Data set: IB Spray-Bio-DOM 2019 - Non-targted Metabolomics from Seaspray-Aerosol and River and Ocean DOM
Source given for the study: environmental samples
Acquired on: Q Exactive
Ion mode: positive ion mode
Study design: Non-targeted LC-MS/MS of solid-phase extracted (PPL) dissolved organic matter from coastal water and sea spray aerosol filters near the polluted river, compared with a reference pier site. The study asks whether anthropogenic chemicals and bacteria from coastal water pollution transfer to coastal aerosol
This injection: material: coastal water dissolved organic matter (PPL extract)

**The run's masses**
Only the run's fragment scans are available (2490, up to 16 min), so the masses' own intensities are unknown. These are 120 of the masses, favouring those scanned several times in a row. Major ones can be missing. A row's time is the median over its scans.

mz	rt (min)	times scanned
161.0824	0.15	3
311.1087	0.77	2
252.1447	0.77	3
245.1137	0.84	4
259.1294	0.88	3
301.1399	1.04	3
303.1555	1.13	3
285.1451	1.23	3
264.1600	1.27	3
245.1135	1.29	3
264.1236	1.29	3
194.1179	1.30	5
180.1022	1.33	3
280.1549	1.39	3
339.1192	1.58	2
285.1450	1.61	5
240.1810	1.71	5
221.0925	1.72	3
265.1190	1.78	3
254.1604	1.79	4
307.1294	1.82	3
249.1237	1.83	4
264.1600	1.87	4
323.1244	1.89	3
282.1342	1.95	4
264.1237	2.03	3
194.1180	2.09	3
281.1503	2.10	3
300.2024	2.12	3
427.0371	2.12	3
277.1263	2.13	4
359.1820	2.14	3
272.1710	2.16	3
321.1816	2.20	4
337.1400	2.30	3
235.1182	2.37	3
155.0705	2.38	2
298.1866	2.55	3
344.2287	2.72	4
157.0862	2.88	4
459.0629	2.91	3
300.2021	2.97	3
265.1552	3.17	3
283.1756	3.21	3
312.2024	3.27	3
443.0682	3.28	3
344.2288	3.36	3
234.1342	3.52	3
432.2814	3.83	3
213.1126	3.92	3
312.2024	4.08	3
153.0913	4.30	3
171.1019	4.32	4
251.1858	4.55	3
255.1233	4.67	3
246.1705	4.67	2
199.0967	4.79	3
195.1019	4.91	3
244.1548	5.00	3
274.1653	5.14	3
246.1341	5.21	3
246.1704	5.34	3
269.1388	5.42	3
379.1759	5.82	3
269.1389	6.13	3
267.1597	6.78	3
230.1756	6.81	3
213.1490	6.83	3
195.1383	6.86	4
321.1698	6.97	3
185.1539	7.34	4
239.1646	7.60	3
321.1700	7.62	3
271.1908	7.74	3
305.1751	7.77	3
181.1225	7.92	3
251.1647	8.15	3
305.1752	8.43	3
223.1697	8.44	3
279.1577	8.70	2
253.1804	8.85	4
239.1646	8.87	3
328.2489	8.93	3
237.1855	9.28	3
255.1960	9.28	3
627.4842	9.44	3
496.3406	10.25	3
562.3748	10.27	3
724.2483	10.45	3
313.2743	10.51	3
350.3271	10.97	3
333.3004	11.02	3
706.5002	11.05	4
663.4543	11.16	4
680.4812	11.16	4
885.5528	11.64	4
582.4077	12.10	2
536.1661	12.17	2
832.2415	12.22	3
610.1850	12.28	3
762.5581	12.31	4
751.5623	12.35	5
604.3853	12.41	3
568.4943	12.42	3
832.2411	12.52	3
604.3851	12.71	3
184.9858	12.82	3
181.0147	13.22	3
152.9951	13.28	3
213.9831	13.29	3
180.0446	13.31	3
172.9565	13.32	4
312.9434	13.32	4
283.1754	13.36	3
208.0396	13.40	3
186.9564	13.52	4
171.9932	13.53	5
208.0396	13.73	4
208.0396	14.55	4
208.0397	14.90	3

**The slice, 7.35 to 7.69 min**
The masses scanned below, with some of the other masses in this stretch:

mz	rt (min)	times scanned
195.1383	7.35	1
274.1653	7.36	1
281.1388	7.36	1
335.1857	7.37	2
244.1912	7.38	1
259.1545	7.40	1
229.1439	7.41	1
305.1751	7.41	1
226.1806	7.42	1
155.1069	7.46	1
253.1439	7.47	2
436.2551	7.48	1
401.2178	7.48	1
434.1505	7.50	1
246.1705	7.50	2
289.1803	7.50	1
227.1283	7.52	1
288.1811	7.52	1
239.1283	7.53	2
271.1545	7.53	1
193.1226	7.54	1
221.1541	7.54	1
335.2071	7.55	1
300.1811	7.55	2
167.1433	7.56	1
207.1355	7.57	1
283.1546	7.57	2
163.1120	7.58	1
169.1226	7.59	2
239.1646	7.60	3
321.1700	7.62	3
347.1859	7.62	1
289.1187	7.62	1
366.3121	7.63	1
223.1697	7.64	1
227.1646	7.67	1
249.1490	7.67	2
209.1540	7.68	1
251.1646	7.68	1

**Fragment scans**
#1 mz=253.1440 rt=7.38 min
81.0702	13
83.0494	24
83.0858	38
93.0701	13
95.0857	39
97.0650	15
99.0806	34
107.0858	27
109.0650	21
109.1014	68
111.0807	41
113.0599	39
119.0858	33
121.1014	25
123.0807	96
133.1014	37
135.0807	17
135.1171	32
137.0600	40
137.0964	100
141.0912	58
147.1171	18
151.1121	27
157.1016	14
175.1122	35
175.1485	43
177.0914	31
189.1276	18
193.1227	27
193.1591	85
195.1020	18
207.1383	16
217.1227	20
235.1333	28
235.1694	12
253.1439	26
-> C14H21O4+; most likely C14H20O4 as [M+H]+. No structure assigned. Confidence 0.74.
Annotated peaks:
253.1439 = C14H21O4+ precursor
235.1333 = C14H19O3+ (loss of H2O)
217.1227 = C14H17O2+ (loss of 2 H2O)
207.1383 = C13H19O2+ (loss of CH2O2)
195.1020 = C11H15O3+ (loss of C3H6O)
193.1227 = C12H17O2+ (loss of C2H4O2)
189.1276 = C13H17O+ (loss of CH2O2 + H2O)
177.0914 = C11H13O2+ (loss of C3H8O2)
175.1485 = C13H19+ (loss of CH2O4)
175.1122 = C12H15O+ (loss of C2H6O3)
157.1016 = C12H13+
151.1121 = C10H15O+
147.1171 = C11H15+
141.0912 = C8H13O2+
137.0964 = C9H13O+
137.0600 = C8H9O2+
135.1171 = C10H15+
135.0807 = C9H11O+
133.1014 = C10H13+
119.0858 = C9H11+
113.0599 = C6H9O2+
111.0807 = C7H11O+
109.1014 = C8H13+
109.0650 = C7H9O+
107.0858 = C8H11+
99.0806 = C6H11O+
97.0650 = C6H9O+
95.0857 = C7H11+
93.0701 = C7H9+
83.0858 = C6H11+
83.0494 = C5H7O+
81.0702 = C6H9+

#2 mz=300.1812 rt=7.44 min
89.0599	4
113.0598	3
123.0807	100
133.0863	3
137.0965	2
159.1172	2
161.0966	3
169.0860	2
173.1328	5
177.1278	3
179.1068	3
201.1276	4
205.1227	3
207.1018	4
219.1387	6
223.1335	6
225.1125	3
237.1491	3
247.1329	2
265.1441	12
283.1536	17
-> C15H26NO5+; most likely C15H22O5 as [M+NH4]+. No structure assigned. Confidence 0.98.
Annotated peaks:
265.1441 = C15H21O4+ (loss of H2O + NH3)
223.1335 = C13H19O3+ (loss of C2H7NO2)
219.1387 = C14H19O2+
173.1328 = C13H17+
Ranked candidates for C15H22O5 [M+NH4]+:
artemisinin, CC1CCC2C(C)C(=O)OC3OC4(C)CCC1C32OO4, p=0.06
CC1CCC2C(C)C(=O)OC3OC4CC1C32OC4(C)O, p=0.04
something else, p=0.90

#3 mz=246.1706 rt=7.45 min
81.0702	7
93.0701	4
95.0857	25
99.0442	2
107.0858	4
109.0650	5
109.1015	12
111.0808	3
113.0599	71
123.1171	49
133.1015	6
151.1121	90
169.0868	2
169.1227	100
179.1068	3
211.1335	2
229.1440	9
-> Composition C12H24NO4+; not identified further. Confidence 1.00.
Annotated peaks:
229.1440 = C12H21O4+ (loss of NH3)
169.1227 = C10H17O2+ (loss of C2H7NO2)
151.1121 = C10H15O+
133.1015 = C10H13+
123.1171 = C9H15+
113.0599 = C6H9O2+
109.1015 = C8H13+
109.0650 = C7H9O+
95.0857 = C7H11+
81.0702 = C6H9+

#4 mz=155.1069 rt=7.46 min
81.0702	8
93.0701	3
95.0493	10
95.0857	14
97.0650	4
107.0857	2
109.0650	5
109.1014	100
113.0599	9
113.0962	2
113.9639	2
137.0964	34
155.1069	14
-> Composition C9H15O2+; not identified further. Confidence 1.00.
Annotated peaks:
155.1069 = C9H15O2+ precursor
137.0964 = C9H13O+ (loss of H2O)
113.0599 = C6H9O2+ (loss of C3H6)
109.1014 = C8H13+ (loss of CH2O2)
109.0650 = C7H9O+ (loss of C2H6O)
97.0650 = C6H9O+ (loss of C3H6O)
95.0857 = C7H11+ (loss of C2H4O2)
95.0493 = C6H7O+ (loss of C3H8O)
81.0702 = C6H9+ (loss of C3H6O2)

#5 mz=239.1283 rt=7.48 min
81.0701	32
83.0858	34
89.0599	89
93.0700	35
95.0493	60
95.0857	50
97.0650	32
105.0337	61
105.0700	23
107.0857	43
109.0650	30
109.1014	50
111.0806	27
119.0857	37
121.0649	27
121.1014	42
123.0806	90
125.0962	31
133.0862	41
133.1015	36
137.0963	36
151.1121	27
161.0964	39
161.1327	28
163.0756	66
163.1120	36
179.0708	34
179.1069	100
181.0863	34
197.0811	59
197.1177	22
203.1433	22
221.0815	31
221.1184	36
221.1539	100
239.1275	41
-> C13H19O4+; most likely C13H18O4 as [M+H]+. No structure assigned. Confidence 0.77.
Annotated peaks:
239.1275 = C13H19O4+ precursor
221.1184 = C13H17O3+ (loss of H2O)
197.1177 = C11H17O3+ (loss of C2H2O)
197.0811 = C10H13O4+ (loss of C3H6)
181.0863 = C10H13O3+ (loss of C3H6O)
179.1069 = C11H15O2+ (loss of C2H4O2)
179.0708 = C10H11O3+ (loss of C3H8O)
163.1120 = C11H15O+ (loss of C2H4O3)
163.0756 = C10H11O2+ (loss of C3H8O2)
161.1327 = C12H17+ (loss of CH2O4)
161.0964 = C11H13O+ (loss of C2H6O3)
151.1121 = C10H15O+ (loss of C3H4O3)
137.0963 = C9H13O+
133.1015 = C10H13+
133.0862 = C6H13O3+
125.0962 = C8H13O+
121.0649 = C8H9O+
119.0857 = C9H11+
111.0806 = C7H11O+
109.1014 = C8H13+
109.0650 = C7H9O+
107.0857 = C8H11+
105.0700 = C8H9+
105.0337 = C7H5O+
97.0650 = C6H9O+
95.0857 = C7H11+
95.0493 = C6H7O+
93.0700 = C7H9+
89.0599 = C4H9O2+
83.0858 = C6H11+
81.0701 = C6H9+

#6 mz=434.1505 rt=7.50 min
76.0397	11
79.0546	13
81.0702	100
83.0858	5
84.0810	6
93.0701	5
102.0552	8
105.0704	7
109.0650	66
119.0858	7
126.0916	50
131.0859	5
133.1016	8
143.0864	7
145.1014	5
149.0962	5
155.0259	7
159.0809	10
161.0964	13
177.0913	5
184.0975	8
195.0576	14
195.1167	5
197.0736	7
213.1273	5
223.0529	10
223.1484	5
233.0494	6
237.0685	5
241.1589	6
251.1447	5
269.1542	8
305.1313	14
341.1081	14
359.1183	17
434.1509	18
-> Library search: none. No confident formula. Mass differences fit C2H5NO2 to 359.1183. Low-mass fragments fit 149.0962 C10H13O+, 133.1016 C10H13+, 126.0916 C7H12NO+, 119.0858 C9H11+, 109.0650 C7H9O+, 105.0704 C8H9+, 102.0552 C4H8NO2+, 84.0810 C5H10N+, 81.0702 C6H9+, 79.0546 C6H7+, 76.0397 C2H6NO2+.

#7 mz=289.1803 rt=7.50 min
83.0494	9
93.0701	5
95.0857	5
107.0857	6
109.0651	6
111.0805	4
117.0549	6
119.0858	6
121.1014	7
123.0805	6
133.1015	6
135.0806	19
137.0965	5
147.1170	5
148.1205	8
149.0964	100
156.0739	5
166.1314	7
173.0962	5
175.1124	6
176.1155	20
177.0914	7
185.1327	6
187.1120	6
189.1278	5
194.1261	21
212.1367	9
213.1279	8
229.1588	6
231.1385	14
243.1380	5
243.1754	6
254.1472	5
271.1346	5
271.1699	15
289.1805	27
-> Composition C18H25O3+; not identified further. Confidence 1.00.
Annotated peaks:
289.1805 = C18H25O3+ precursor
271.1699 = C18H23O2+ (loss of H2O)
243.1754 = C17H23O+ (loss of CH2O2)
243.1380 = C16H19O2+ (loss of C2H6O)
231.1385 = C15H19O2+ (loss of C3H6O)
229.1588 = C16H21O+ (loss of C2H4O2)
213.1279 = C15H17O+ (loss of C3H8O2)
189.1278 = C13H17O+
187.1120 = C13H15O+
185.1327 = C14H17+
177.0914 = C11H13O2+
175.1124 = C12H15O+
173.0962 = C12H13O+
149.0964 = C10H13O+
147.1170 = C11H15+
137.0965 = C9H13O+
135.0806 = C9H11O+
133.1015 = C10H13+
119.0858 = C9H11+
117.0549 = C5H9O3+
111.0805 = C7H11O+
109.0651 = C7H9O+
107.0857 = C8H11+
95.0857 = C7H11+
93.0701 = C7H9+
83.0494 = C5H7O+

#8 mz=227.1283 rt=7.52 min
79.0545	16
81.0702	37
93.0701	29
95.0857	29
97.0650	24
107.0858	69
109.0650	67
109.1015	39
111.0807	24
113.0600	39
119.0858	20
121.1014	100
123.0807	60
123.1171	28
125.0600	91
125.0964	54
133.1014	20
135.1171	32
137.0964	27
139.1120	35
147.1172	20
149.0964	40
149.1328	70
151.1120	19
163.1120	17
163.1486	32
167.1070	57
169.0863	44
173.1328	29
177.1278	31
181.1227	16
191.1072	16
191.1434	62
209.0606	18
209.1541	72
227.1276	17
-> Composition C12H19O4+; not identified further. Confidence 0.99.
Annotated peaks:
227.1276 = C12H19O4+ precursor
191.1072 = C12H15O2+ (loss of 2 H2O)
181.1227 = C11H17O2+ (loss of CH2O2)
169.0863 = C9H13O3+ (loss of C3H6O)
167.1070 = C10H15O2+ (loss of C2H4O2)
163.1120 = C11H15O+ (loss of CH2O2 + H2O)
151.1120 = C10H15O+ (loss of C2H4O3)
149.1328 = C11H17+ (loss of CH2O4)
149.0964 = C10H13O+ (loss of C2H6O3)
147.1172 = C11H15+ (loss of CH4O4)
139.1120 = C9H15O+ (loss of C3H4O3)
137.0964 = C9H13O+ (loss of C3H6O3)
135.1171 = C10H15+ (loss of C2H4O4)
133.1014 = C10H13+ (loss of C2H6O4)
125.0964 = C8H13O+
125.0600 = C7H9O2+
123.1171 = C9H15+
119.0858 = C9H11+
113.0600 = C6H9O2+
111.0807 = C7H11O+
109.1015 = C8H13+
109.0650 = C7H9O+
107.0858 = C8H11+
97.0650 = C6H9O+
95.0857 = C7H11+
93.0701 = C7H9+
81.0702 = C6H9+
79.0545 = C6H7+

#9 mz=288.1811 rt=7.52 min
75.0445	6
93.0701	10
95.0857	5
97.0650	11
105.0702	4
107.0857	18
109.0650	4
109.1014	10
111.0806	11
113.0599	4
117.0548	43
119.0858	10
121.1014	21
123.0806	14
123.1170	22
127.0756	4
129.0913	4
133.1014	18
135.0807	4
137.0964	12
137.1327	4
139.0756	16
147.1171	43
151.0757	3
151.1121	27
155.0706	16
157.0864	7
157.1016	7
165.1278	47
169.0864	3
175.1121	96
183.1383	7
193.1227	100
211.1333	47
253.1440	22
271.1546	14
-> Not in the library, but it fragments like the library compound (NC(CCCCCC(=O)O)CCCCC(=O)O) offset by +42.0106 = +C2H2O. Formula C14H25NO5, [M+H]+. Treat the relationship as a lead only.
Annotated peaks:
271.1546 = C14H23O5+ (loss of NH3)
253.1440 = C14H21O4+ (loss of H2O + NH3)
211.1333 = C12H19O3+ (loss of C2H7NO2)
193.1227 = C12H17O2+
175.1121 = C12H15O+
169.0864 = C9H13O3+
165.1278 = C11H17O+
157.1016 = C12H13+
155.0706 = C8H11O3+
151.1121 = C10H15O+
151.0757 = C9H11O2+
147.1171 = C11H15+
139.0756 = C8H11O2+
137.0964 = C9H13O+
135.0807 = C9H11O+
133.1014 = C10H13+
127.0756 = C7H11O2+
123.1170 = C9H15+
119.0858 = C9H11+
113.0599 = C6H9O2+
111.0806 = C7H11O+
109.1014 = C8H13+
109.0650 = C7H9O+
107.0857 = C8H11+
105.0702 = C8H9+
97.0650 = C6H9O+
95.0857 = C7H11+
93.0701 = C7H9+

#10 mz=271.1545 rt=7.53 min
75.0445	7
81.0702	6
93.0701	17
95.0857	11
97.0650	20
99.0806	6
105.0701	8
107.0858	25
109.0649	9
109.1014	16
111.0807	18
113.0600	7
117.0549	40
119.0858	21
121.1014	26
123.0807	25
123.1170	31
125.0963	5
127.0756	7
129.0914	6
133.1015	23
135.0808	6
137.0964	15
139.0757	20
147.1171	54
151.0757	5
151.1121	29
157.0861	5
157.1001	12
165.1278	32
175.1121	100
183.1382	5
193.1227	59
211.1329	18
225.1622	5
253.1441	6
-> Elutes with scan 9, and together they fit one molecule, C14H25NO5, as [M+H]+ there and [M+H-NH3]+ here. So this ion is probably C14H23O5+.
Annotated peaks:
253.1441 = C14H21O4+ (loss of H2O)
211.1329 = C12H19O3+ (loss of C2H4O2)
193.1227 = C12H17O2+ (loss of C2H6O3)
183.1382 = C11H19O2+ (loss of C3H4O3)
175.1121 = C12H15O+
165.1278 = C11H17O+
157.0861 = C8H13O3+
151.1121 = C10H15O+
151.0757 = C9H11O2+
147.1171 = C11H15+
139.0757 = C8H11O2+
137.0964 = C9H13O+
135.0808 = C9H11O+
133.1015 = C10H13+
129.0914 = C7H13O2+
127.0756 = C7H11O2+
125.0963 = C8H13O+
123.1170 = C9H15+
119.0858 = C9H11+
117.0549 = C5H9O3+
113.0600 = C6H9O2+
111.0807 = C7H11O+
109.1014 = C8H13+
109.0649 = C7H9O+
107.0858 = C8H11+
105.0701 = C8H9+
99.0806 = C6H11O+
97.0650 = C6H9O+
95.0857 = C7H11+
93.0701 = C7H9+
81.0702 = C6H9+
75.0445 = C3H7O2+

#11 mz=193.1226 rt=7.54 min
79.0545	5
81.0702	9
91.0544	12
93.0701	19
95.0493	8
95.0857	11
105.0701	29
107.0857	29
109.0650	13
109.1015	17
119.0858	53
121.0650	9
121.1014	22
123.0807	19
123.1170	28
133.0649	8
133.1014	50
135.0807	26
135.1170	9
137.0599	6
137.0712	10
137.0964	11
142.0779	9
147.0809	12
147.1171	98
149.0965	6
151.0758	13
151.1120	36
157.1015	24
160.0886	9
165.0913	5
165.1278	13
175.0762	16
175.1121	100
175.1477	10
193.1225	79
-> Composition C12H17O2+; not identified further. Confidence 1.00.
Annotated peaks:
193.1225 = C12H17O2+ precursor
175.1121 = C12H15O+ (loss of H2O)
165.1278 = C11H17O+ (loss of CO)
165.0913 = C10H13O2+ (loss of C2H4)
157.1015 = C12H13+ (loss of 2 H2O)
151.1120 = C10H15O+ (loss of C2H2O)
151.0758 = C9H11O2+ (loss of C3H6)
149.0965 = C10H13O+ (loss of C2H4O)
147.1171 = C11H15+ (loss of CH2O2)
147.0809 = C10H11O+ (loss of C2H6O)
137.0964 = C9H13O+ (loss of C3H4O)
137.0599 = C8H9O2+ (loss of C4H8)
135.1170 = C10H15+ (loss of C2H2O2)
135.0807 = C9H11O+ (loss of C3H6O)
133.1014 = C10H13+ (loss of C2H4O2)
133.0649 = C9H9O+ (loss of C3H8O)
123.1170 = C9H15+ (loss of C3H2O2)
121.0650 = C8H9O+ (loss of C4H8O)
119.0858 = C9H11+ (loss of C3H6O2)
109.1015 = C8H13+ (loss of C4H4O2)
109.0650 = C7H9O+ (loss of C5H8O)
107.0857 = C8H11+ (loss of C4H6O2)
105.0701 = C8H9+ (loss of C4H8O2)
95.0857 = C7H11+ (loss of C5H6O2)
95.0493 = C6H7O+ (loss of C6H10O)
93.0701 = C7H9+
91.0544 = C7H7+
81.0702 = C6H9+
79.0545 = C6H7+

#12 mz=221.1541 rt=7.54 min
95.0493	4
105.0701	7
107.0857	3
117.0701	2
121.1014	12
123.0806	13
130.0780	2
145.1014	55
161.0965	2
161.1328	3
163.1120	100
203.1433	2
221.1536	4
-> Composition C14H21O2+; not identified further. Confidence 1.00.
Annotated peaks:
221.1536 = C14H21O2+ precursor
163.1120 = C11H15O+ (loss of C3H6O)
145.1014 = C11H13+ (loss of C3H8O2)
105.0701 = C8H9+
95.0493 = C6H7O+

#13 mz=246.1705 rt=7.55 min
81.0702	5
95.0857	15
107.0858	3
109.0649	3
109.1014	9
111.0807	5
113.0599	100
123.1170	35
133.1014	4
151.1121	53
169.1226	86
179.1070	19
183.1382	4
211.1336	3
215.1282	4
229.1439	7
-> Composition C12H24NO4+; not identified further. Confidence 1.00.
Annotated peaks:
229.1439 = C12H21O4+ (loss of NH3)
215.1282 = C11H19O4+ (loss of CH5N)
179.1070 = C11H15O2+
169.1226 = C10H17O2+ (loss of C2H7NO2)
151.1121 = C10H15O+
123.1170 = C9H15+
113.0599 = C6H9O2+
111.0807 = C7H11O+
109.1014 = C8H13+
95.0857 = C7H11+
81.0702 = C6H9+

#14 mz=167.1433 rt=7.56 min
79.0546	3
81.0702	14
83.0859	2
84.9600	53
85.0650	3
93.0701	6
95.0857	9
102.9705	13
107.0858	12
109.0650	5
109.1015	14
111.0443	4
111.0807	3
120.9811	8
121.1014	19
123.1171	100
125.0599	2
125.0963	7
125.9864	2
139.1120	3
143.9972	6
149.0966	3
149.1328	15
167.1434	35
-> Composition C11H19O+; not identified further. Confidence 1.00.
Annotated peaks:
167.1434 = C11H19O+ precursor
149.1328 = C11H17+ (loss of H2O)
125.0963 = C8H13O+ (loss of C3H6)
123.1171 = C9H15+ (loss of C2H4O)
109.1015 = C8H13+ (loss of C3H6O)
109.0650 = C7H9O+ (loss of C4H10)
107.0858 = C8H11+ (loss of C3H8O)
95.0857 = C7H11+ (loss of C4H8O)
93.0701 = C7H9+ (loss of C4H10O)
81.0702 = C6H9+ (loss of C5H10O)

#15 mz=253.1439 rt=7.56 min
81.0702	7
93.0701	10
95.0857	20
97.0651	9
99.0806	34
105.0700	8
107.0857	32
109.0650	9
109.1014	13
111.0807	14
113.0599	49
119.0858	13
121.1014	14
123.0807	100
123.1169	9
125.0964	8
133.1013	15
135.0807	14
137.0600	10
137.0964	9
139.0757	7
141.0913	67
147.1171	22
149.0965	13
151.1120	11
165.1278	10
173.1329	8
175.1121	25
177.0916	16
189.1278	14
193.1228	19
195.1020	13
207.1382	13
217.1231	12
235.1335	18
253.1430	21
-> Composition C14H21O4+; not identified further. Confidence 0.99.
Annotated peaks:
253.1430 = C14H21O4+ precursor
235.1335 = C14H19O3+ (loss of H2O)
217.1231 = C14H17O2+ (loss of 2 H2O)
207.1382 = C13H19O2+ (loss of CH2O2)
195.1020 = C11H15O3+ (loss of C3H6O)
193.1228 = C12H17O2+ (loss of C2H4O2)
189.1278 = C13H17O+ (loss of CH2O2 + H2O)
177.0916 = C11H13O2+ (loss of C3H8O2)
175.1121 = C12H15O+ (loss of C2H6O3)
173.1329 = C13H17+ (loss of CH4O4)
165.1278 = C11H17O+ (loss of C3H4O3)
151.1120 = C10H15O+
149.0965 = C10H13O+
147.1171 = C11H15+
141.0913 = C8H13O2+
139.0757 = C8H11O2+
137.0964 = C9H13O+
137.0600 = C8H9O2+
135.0807 = C9H11O+
133.1013 = C10H13+
125.0964 = C8H13O+
123.1169 = C9H15+
119.0858 = C9H11+
113.0599 = C6H9O2+
111.0807 = C7H11O+
109.1014 = C8H13+
109.0650 = C7H9O+
107.0857 = C8H11+
105.0700 = C8H9+
99.0806 = C6H11O+
97.0651 = C6H9O+
95.0857 = C7H11+
93.0701 = C7H9+
81.0702 = C6H9+

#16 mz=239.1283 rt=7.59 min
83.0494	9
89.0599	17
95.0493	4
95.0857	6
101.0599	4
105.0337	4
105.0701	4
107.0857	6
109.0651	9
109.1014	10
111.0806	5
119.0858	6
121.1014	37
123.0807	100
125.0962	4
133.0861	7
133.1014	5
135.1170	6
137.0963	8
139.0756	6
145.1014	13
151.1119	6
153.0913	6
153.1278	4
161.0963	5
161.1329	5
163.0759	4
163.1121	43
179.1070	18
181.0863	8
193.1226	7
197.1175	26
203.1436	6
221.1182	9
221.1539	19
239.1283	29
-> C13H19O4+; most likely C13H18O4 as [M+H]+. No structure assigned. Confidence 0.79.
Annotated peaks:
239.1283 = C13H19O4+ precursor
221.1182 = C13H17O3+ (loss of H2O)
197.1175 = C11H17O3+ (loss of C2H2O)
193.1226 = C12H17O2+ (loss of CH2O2)
181.0863 = C10H13O3+ (loss of C3H6O)
179.1070 = C11H15O2+ (loss of C2H4O2)
163.1121 = C11H15O+ (loss of C2H4O3)
163.0759 = C10H11O2+ (loss of C3H8O2)
161.1329 = C12H17+ (loss of CH2O4)
161.0963 = C11H13O+ (loss of C2H6O3)
153.0913 = C9H13O2+ (loss of C4H6O2)
151.1119 = C10H15O+ (loss of C3H4O3)
145.1014 = C11H13+ (loss of C2H6O4)
139.0756 = C8H11O2+
137.0963 = C9H13O+
135.1170 = C10H15+
133.1014 = C10H13+
133.0861 = C6H13O3+
119.0858 = C9H11+
111.0806 = C7H11O+
109.1014 = C8H13+
109.0651 = C7H9O+
107.0857 = C8H11+
105.0701 = C8H9+
105.0337 = C7H5O+
101.0599 = C5H9O2+
95.0857 = C7H11+
95.0493 = C6H7O+
89.0599 = C4H9O2+
83.0494 = C5H7O+

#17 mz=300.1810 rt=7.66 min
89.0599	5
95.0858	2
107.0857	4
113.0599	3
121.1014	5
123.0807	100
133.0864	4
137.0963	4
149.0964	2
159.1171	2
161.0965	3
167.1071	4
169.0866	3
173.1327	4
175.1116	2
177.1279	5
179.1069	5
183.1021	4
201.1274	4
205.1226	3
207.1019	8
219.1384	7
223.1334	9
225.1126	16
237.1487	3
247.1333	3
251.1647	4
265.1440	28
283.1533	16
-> C15H26NO5+; most likely C15H22O5 as [M+NH4]+. No structure assigned. Confidence 0.98.
Annotated peaks:
265.1440 = C15H21O4+ (loss of H2O + NH3)
225.1126 = C12H17O4+ (loss of C3H9NO)
223.1334 = C13H19O3+ (loss of C2H7NO2)
219.1384 = C14H19O2+
207.1019 = C12H15O3+
179.1069 = C11H15O2+
177.1279 = C12H17O+
167.1071 = C10H15O2+
137.0963 = C9H13O+
107.0857 = C8H11+
89.0599 = C4H9O2+
Ranked candidates for C15H22O5 [M+NH4]+:
artemisinin, CC1CCC2C(C)C(=O)OC3OC4(C)CCC1C32OO4, p=0.06
CC1CCC2C(C)C(=O)OC3OC4CC1C32OC4(C)O, p=0.04
something else, p=0.90

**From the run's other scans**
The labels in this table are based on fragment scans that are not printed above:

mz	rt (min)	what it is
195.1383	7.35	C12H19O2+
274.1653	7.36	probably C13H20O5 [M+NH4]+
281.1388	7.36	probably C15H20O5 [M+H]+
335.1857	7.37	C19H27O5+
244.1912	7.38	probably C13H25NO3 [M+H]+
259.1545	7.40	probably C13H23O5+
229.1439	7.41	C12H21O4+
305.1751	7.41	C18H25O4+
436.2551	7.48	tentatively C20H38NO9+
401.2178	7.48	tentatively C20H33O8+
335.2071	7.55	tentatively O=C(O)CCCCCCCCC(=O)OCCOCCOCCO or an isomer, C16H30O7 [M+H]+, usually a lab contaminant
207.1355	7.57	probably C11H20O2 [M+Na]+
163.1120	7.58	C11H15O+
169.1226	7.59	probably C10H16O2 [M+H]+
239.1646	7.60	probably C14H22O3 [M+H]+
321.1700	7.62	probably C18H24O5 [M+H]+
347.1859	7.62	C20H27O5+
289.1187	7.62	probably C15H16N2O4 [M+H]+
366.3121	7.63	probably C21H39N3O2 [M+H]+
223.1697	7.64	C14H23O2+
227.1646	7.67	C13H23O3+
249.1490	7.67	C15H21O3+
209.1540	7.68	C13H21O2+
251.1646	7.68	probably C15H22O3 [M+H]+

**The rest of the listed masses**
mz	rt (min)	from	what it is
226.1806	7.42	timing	probably [M+H-H2O]+ of the molecule that gives 244.1912 (C13H25NO3)
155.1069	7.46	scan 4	C9H15O2+
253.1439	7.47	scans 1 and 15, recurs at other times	probably C14H20O4 [M+H]+ (perhaps background, or a peak's tail)
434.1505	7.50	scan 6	unlabelled
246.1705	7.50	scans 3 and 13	C12H24NO4+
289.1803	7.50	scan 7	C18H25O3+
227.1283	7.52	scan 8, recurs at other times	C12H19O4+ (perhaps background, or a peak's tail)
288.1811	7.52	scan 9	probably C14H25NO5 [M+H]+
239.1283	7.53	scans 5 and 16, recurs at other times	probably C13H18O4 [M+H]+ (perhaps background, or a peak's tail)
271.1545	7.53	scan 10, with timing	probably [M+H-NH3]+ of the molecule that gives 288.1811 (C14H25NO5)
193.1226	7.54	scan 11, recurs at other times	C12H17O2+ (perhaps background, or a peak's tail)
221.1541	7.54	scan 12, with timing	probably [M+H-H2O]+ of the molecule that gives 239.1646 (C14H22O3)
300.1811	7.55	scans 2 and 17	probably C15H22O5 [M+NH4]+
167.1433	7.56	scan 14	C11H19O+
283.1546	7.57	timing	probably [M+H]+ of the molecule that gives 300.1811 (C15H22O5)

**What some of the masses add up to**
- At 7.38 min, 2 masses probably come from one molecule, C13H25NO3: 244.1912 [M+H]+ and 226.1806 [M+H-H2O]+.
- At 7.52 min, 2 masses probably come from one molecule, C14H25NO5: 288.1811 [M+H]+ and 271.1545 [M+H-NH3]+.
- At 7.55 min, 2 masses probably come from one molecule, C15H22O5: 300.1811 [M+NH4]+ and 283.1546 [M+H]+.
- At 7.60 min, 2 masses probably come from one molecule, C14H22O3: 239.1646 [M+H]+ and 221.1541 [M+H-H2O]+.